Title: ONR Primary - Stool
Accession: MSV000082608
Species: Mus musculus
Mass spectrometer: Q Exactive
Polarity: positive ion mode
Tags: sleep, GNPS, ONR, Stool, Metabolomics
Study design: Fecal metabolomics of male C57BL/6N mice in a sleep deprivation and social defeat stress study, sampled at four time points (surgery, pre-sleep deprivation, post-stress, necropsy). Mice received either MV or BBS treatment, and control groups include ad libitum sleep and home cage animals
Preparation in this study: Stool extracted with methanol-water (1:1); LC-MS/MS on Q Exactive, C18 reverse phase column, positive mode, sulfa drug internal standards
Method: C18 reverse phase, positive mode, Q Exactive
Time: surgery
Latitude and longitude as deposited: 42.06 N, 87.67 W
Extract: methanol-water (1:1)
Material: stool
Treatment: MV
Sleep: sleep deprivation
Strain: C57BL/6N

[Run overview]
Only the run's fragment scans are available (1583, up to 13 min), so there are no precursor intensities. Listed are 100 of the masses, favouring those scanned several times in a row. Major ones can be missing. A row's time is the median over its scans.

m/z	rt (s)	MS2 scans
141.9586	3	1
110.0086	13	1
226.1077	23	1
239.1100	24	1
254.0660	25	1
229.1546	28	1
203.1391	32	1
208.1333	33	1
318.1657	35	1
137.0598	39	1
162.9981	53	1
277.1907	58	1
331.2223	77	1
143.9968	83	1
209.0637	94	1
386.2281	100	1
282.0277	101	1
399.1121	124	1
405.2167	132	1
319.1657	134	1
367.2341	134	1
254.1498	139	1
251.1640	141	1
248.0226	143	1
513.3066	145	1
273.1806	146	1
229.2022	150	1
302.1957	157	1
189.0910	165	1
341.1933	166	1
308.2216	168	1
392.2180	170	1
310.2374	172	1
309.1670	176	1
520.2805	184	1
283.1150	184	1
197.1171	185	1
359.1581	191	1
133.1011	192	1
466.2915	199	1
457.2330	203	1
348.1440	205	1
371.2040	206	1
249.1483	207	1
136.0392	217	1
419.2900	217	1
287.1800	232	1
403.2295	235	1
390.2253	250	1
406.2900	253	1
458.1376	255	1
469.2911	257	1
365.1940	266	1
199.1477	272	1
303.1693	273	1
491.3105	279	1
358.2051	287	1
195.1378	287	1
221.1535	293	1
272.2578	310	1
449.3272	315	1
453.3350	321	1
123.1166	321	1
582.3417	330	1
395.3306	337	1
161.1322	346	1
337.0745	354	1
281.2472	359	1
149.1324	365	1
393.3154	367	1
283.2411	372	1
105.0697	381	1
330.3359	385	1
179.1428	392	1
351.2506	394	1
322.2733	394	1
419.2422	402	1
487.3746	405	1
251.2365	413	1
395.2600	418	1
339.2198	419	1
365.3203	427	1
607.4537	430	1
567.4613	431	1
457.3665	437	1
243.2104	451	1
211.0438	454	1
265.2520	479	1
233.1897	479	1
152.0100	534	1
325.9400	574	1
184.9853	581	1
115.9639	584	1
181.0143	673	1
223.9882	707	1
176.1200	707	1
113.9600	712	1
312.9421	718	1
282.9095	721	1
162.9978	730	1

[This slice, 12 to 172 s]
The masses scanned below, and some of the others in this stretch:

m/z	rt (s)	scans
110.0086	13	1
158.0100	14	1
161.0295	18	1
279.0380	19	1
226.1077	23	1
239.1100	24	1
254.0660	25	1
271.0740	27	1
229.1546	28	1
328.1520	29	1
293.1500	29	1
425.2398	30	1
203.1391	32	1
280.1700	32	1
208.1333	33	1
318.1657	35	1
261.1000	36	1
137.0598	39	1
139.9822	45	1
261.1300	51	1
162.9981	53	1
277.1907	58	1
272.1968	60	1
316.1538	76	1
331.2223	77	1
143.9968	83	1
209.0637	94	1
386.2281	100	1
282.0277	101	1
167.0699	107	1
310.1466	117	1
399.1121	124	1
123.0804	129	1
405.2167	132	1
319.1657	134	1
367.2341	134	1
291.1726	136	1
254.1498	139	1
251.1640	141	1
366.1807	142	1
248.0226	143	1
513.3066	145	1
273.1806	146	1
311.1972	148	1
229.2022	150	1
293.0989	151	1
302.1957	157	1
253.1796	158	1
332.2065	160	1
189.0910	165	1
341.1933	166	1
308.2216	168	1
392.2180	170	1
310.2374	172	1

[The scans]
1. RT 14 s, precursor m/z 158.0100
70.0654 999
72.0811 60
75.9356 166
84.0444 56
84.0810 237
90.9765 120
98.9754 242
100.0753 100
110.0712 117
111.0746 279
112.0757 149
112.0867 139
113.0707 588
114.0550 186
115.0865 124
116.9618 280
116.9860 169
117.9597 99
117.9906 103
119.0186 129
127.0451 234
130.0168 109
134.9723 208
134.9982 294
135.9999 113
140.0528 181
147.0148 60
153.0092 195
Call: No formula scored well. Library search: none.

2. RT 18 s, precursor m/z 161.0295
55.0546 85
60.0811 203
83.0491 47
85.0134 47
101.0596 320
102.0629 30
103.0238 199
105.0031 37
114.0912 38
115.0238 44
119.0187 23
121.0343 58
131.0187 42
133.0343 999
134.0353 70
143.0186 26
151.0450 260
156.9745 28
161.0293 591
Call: Likely magnesium adduct ion: MgC4H9O5+. Estimated probability 0.94.

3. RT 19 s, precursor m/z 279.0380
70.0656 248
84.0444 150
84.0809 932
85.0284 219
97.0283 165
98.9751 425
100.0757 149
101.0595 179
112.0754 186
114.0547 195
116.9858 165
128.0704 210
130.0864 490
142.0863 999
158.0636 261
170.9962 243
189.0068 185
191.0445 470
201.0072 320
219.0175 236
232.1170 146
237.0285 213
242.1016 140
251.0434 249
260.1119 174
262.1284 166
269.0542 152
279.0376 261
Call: Neutral losses: CO to 251.0434, C2H2O to 237.0285, C2H4O2 to 219.0175, C6H12O6 to 98.9751. Fragments with one fitting formula: 142.0863 C7H12NO2+, 130.0864 C6H12NO2+, 114.0547 C5H8NO2+, 100.0757 C5H10NO+, 97.0283 C5H5O2+, 85.0284 C4H5O2+, 84.0809 C5H10N+, 84.0444 C4H6NO+, 70.0656 C4H8N+. No formula scored well. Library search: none.

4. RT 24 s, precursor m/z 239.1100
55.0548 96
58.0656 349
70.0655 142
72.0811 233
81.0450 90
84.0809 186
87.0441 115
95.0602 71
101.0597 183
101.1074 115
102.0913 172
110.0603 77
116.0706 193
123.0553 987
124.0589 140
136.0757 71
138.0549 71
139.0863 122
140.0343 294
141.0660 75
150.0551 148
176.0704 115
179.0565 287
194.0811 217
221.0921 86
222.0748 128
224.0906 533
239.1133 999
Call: Fragments with one fitting formula: 141.0660 C6H9N2O2+, 116.0706 C5H10NO2+, 110.0603 C6H8NO+, 102.0913 C5H12NO+, 101.1074 C5H13N2+, 101.0597 C5H9O2+, 95.0602 C5H7N2+, 87.0441 C4H7O2+, 84.0809 C5H10N+, 81.0450 C4H5N2+, 72.0811 C4H10N+, 70.0655 C4H8N+, 58.0656 C3H8N+, 55.0548 C4H7+. No formula scored well. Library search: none.

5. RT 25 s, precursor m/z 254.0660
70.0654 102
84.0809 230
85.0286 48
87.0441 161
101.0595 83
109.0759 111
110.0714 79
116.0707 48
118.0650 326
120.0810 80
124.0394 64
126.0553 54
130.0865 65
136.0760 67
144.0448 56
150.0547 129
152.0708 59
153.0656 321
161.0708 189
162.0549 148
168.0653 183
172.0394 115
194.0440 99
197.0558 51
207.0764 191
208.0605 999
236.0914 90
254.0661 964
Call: C11H12NO6+; most likely C11H11NO6 as [M+H]+. No structure assigned. Estimated probability 0.88.
Annotated peaks:
70.0654: C4H8N+
85.0286: C4H5O2+
87.0441: C4H7O2+
101.0595: C5H9O2+
118.0650: C8H8N+
120.0810: C8H10N+
124.0394: C6H6NO2+
126.0553: C6H8NO2+
136.0760: C8H10NO+
144.0448: C9H6NO+
150.0547: C8H8NO2+
152.0708: C8H10NO2+
162.0549: C9H8NO2+ (C2H4O4 lost)
168.0653: C8H10NO3+ (C3H2O3 lost)
172.0394: C10H6NO2+
194.0440: C9H8NO4+ (C2H4O2 lost)
208.0605: C10H10NO4+ (CH2O2 lost)
254.0661: precursor

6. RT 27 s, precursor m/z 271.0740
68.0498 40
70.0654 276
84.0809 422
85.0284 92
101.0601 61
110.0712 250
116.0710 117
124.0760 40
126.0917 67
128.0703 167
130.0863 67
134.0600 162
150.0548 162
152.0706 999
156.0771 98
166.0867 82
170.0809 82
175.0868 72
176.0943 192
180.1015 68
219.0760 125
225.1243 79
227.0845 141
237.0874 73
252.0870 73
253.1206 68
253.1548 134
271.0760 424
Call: Ion formula probably C11H15N2O4S+. Estimated probability 0.72.
Annotated peaks:
70.0654: C4H8N+
84.0809: C5H10N+
85.0284: C4H5O2+
101.0601: C5H9O2+
116.0710: C5H10NO2+
124.0760: C7H10NO+
126.0917: C7H12NO+
128.0703: C6H10NO2+
130.0863: C6H12NO2+
134.0600: C8H8NO+
150.0548: C8H8NO2+
152.0706: C8H10NO2+
166.0867: C9H12NO2+
170.0809: C8H12NO3+
175.0868: C10H11N2O+ (CH4O3S lost)
176.0943: C10H12N2O+•
180.1015: C10H14NO2+ (CHNO2S lost)
219.0760: C11H11N2O3+
227.0845: C10H15N2O2S+ (CO2 lost)
237.0874: C11H13N2O4+ (H2S lost)
271.0760: precursor
Possible structures for C11H14N2O4S [M+H]+ (probability):
Cc1ncc(CO)c(C2NC(C(=O)O)CS2)c1O (33%)
other (67%)

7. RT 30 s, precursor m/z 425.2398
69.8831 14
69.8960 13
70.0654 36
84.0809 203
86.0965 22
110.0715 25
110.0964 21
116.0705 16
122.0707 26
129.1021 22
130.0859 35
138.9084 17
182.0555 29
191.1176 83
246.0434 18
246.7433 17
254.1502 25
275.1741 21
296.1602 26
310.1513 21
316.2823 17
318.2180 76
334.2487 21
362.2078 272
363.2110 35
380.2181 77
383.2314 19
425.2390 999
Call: Ion formula probably C20H33N4O6+. Estimated probability 0.80. Likely class: Carboxylic acids and derivatives.
Annotated peaks:
70.0654: C4H8N+
84.0809: C5H10N+
86.0965: C5H12N+
110.0715: C5H8N3+
110.0964: C7H12N+
116.0705: C5H10NO2+
122.0707: C6H8N3+
129.1021: C6H13N2O+
130.0859: C6H12NO2+
182.0555: C7H8N3O3+
191.1176: C11H15N2O+
254.1502: C12H20N3O3+
275.1741: C16H23N2O2+
296.1602: C14H22N3O4+
318.2180: C18H28N3O2+
334.2487: C19H32N3O2+ (CHNO4 lost)
362.2078: C19H28N3O4+ (CH5NO2 lost)
380.2181: C19H30N3O5+ (CH3NO lost)
425.2390: precursor

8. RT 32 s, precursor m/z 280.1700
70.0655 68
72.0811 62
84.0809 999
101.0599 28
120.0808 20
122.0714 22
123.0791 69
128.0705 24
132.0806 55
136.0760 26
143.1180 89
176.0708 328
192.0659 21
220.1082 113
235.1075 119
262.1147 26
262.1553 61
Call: Fragments with one fitting formula: 143.1180 C7H15N2O+, 132.0806 C9H10N+, 84.0809 C5H10N+, 72.0811 C4H10N+, 70.0655 C4H8N+. No formula scored well. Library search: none.

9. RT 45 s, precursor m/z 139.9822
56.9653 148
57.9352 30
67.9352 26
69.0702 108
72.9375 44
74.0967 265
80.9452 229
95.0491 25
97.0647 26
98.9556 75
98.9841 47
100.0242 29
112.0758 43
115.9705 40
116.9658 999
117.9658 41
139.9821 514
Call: Likely inorganic or metal-containing ion. Estimated probability 0.80.

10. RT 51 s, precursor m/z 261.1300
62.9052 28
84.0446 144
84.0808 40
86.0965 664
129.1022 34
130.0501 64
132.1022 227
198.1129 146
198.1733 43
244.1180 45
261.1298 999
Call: No formula scored well. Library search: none.

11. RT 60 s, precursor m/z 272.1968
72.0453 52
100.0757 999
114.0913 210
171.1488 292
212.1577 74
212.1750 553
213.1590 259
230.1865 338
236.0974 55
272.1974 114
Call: [M+H]+ of C13H25N3O3; best candidate, uncertain: N-[4-[3-acetamidopropyl(acetyl)amino]butyl]acetamide, CC(=O)NCCCCN(CCCNC(C)=O)C(C)=O. Estimated probability 0.55. Likely class: Carboxylic acids and derivatives.
Annotated peaks:
72.0453: C3H6NO+
100.0757: C5H10NO+
114.0913: C6H12NO+
171.1488: C9H19N2O+
212.1750: C11H22N3O+ (C2H4O2 lost)
213.1590: C11H21N2O2+ (C2H5NO lost)
230.1865: C11H24N3O2+ (C2H2O lost)
272.1974: precursor
Possible structures for C13H25N3O3 [M+H]+ (probability):
N-[4-[3-acetamidopropyl(acetyl)amino]butyl]acetamide, CC(=O)NCCCCN(CCCNC(C)=O)C(C)=O (55%)
other (45%)

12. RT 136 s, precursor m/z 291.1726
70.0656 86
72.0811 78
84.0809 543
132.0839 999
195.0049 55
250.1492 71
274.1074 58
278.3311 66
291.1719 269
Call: C13H27N2O3S+; most likely C13H26N2O3S as [M+H]+. No structure assigned. Estimated probability 0.86. Likely class: Carboxylic acids and derivatives. A better scan would help confirm this.
Annotated peaks:
70.0656: C4H8N+
72.0811: C4H10N+
84.0809: C5H10N+
132.0839: C6H14NS+
291.1719: precursor

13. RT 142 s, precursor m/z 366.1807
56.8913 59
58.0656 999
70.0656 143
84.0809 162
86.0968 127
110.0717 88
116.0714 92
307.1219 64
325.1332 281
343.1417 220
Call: Tentative formulas, best first: C21H24N3O3+ 0.72. Top candidate: [M+H]+ of C21H23N3O3. Under C21H24N3O3+: assigned product ions: 116.0714 C5H10NO2+, 110.0717 C5H8N3+, 86.0968 C5H12N+, 84.0809 C5H10N+, 70.0656 C4H8N+, 58.0656 C3H8N+. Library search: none.

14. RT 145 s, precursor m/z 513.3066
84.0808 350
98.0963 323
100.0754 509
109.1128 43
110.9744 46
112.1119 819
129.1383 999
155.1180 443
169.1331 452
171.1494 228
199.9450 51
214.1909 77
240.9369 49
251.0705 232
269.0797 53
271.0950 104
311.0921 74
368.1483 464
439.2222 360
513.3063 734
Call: Ion formula probably C28H41N4O5+. This ion alone may not settle the call. Estimated probability 0.69.
Annotated peaks:
84.0808: C5H10N+
98.0963: C6H12N+
100.0754: C5H10NO+
112.1119: C7H14N+
129.1383: C7H17N2+
155.1180: C8H15N2O+
169.1331: C9H17N2O+
171.1494: C9H19N2O+
214.1909: C11H24N3O+
251.0705: C16H11O3+
269.0797: C16H13O4+
311.0921: C18H15O5+
368.1483: C21H22NO5+
439.2222: C25H31N2O5+ (C3H10N2 lost)
513.3063: precursor

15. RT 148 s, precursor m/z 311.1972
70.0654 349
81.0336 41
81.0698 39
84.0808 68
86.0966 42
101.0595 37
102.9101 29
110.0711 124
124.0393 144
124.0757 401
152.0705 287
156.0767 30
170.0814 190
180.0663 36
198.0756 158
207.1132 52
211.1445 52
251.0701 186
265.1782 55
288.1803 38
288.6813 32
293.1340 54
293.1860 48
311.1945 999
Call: Ion formula probably C16H27N2O4+. A better scan would help confirm this. Estimated probability 0.75.
Annotated peaks:
70.0654: C4H8N+
81.0336: C5H5O+
81.0698: C6H9+
84.0808: C5H10N+
86.0966: C5H12N+
101.0595: C5H9O2+
124.0393: C6H6NO2+
124.0757: C7H10NO+
152.0705: C8H10NO2+
170.0814: C8H12NO3+
180.0663: C9H10NO3+
198.0756: C9H12NO4+
207.1132: C11H15N2O2+
211.1445: C11H19N2O2+
293.1860: C16H25N2O3+ (H2O lost)
311.1945: precursor

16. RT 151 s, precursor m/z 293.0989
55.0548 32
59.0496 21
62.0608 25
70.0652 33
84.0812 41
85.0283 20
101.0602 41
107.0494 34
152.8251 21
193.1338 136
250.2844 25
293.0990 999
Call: Fragments with one fitting formula: 107.0494 C7H7O+, 101.0602 C5H9O2+, 85.0283 C4H5O2+, 84.0812 C5H10N+, 70.0652 C4H8N+, 62.0608 C2H8NO+, 59.0496 C3H7O+, 55.0548 C4H7+. No formula scored well. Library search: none.

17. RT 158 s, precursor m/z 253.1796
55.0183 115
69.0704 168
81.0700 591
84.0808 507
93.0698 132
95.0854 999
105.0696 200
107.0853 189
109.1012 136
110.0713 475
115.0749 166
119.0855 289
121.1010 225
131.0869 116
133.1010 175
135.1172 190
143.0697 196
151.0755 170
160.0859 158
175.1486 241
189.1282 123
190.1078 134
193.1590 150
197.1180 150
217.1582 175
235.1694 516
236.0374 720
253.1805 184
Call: Neutral losses: H2O to 235.1694, 2 H2O to 217.1582, C4H8 to 197.1180, C2H4O2 to 193.1590. Fragments with one fitting formula: 135.1172 C10H15+, 133.1010 C10H13+, 121.1010 C9H13+, 119.0855 C9H11+, 109.1012 C8H13+, 107.0853 C8H11+, 105.0696 C8H9+, 95.0854 C7H11+, 93.0698 C7H9+, 81.0700 C6H9+, 69.0704 C5H9+, 55.0183 C3H3O+. No formula scored well. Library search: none.

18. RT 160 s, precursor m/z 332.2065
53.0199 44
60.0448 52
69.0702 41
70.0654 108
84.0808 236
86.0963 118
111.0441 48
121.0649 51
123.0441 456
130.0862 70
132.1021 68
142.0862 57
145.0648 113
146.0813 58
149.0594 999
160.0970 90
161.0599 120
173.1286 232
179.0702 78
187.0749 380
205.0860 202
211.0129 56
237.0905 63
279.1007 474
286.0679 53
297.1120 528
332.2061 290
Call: Ion formula probably C16H30NO6+. A better scan would help confirm this. Estimated probability 0.86.
Annotated peaks:
60.0448: C2H6NO+
69.0702: C5H9+
70.0654: C4H8N+
84.0808: C5H10N+
86.0963: C5H12N+
111.0441: C6H7O2+
121.0649: C8H9O+
123.0441: C7H7O2+
130.0862: C6H12NO2+
132.1021: C6H14NO2+
142.0862: C7H12NO2+
145.0648: C10H9O+
146.0813: C6H12NO3+
149.0594: C9H9O2+
160.0970: C7H14NO3+
161.0599: C10H9O2+
179.0702: C10H11O3+
332.2061: precursor

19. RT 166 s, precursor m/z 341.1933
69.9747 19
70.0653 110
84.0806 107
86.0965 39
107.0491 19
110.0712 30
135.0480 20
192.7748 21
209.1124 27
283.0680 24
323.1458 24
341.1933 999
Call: Fragments with one fitting formula: 110.0712 C5H8N3+, 107.0491 C7H7O+, 86.0965 C5H12N+, 84.0806 C5H10N+, 70.0653 C4H8N+. No formula scored well. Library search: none.

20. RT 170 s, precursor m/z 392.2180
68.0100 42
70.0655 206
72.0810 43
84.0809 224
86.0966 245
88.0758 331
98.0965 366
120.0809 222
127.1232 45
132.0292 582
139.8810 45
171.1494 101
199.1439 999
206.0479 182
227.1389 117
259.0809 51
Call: Tentative formulas, best first: C20H30N3O5+ 0.54. Top candidate: [M+H]+ of C20H29N3O5. Under C20H30N3O5+: fragment formulas: 227.1389 C11H19N2O3+, 199.1439 C10H19N2O2+, 171.1494 C9H19N2O+, 132.0292 C4H6NO4+, 127.1232 C7H15N2+, 120.0809 C8H10N+, 98.0965 C6H12N+, 88.0758 C4H10NO+, 86.0966 C5H12N+, 84.0809 C5H10N+, 72.0810 C4H10N+, 70.0655 C4H8N+. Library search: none.

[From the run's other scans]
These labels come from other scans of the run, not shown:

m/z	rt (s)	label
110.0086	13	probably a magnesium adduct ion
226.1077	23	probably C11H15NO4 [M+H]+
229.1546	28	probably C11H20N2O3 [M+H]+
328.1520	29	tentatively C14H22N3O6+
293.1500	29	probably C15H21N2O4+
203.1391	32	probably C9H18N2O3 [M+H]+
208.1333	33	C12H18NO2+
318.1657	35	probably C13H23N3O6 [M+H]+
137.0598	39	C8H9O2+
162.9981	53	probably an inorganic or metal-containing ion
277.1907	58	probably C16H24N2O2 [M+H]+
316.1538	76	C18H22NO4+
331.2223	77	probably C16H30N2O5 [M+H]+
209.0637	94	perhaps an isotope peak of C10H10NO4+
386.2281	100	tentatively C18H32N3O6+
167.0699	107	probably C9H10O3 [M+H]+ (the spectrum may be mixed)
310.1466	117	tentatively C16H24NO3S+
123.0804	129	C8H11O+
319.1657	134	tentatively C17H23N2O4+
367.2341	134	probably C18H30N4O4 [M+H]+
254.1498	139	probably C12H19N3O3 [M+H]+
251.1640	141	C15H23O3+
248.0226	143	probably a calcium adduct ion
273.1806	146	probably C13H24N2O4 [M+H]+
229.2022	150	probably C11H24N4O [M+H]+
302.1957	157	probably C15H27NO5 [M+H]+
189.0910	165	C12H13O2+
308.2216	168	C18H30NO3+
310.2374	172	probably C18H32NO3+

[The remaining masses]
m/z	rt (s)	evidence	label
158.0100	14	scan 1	no label
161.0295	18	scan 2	probably a magnesium adduct ion
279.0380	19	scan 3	no label
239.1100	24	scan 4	no label
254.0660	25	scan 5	probably C11H11NO6 [M+H]+
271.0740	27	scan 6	tentatively C11H15N2O4S+
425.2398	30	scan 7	tentatively C20H33N4O6+
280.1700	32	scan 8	no label
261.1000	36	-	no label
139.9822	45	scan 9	probably an inorganic or metal-containing ion
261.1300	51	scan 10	no label
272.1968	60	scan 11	tentatively N-[4-[3-acetamidopropyl(acetyl)amino]butyl]acetamide, C13H25N3O3 [M+H]+
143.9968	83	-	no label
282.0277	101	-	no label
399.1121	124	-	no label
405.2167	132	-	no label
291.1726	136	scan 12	probably C13H26N2O3S [M+H]+
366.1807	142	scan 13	no label
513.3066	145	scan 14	tentatively C28H41N4O5+
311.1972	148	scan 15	tentatively C16H27N2O4+
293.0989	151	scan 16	no label
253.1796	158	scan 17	no label
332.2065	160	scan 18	tentatively C16H30NO6+
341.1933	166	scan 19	no label
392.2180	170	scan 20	no label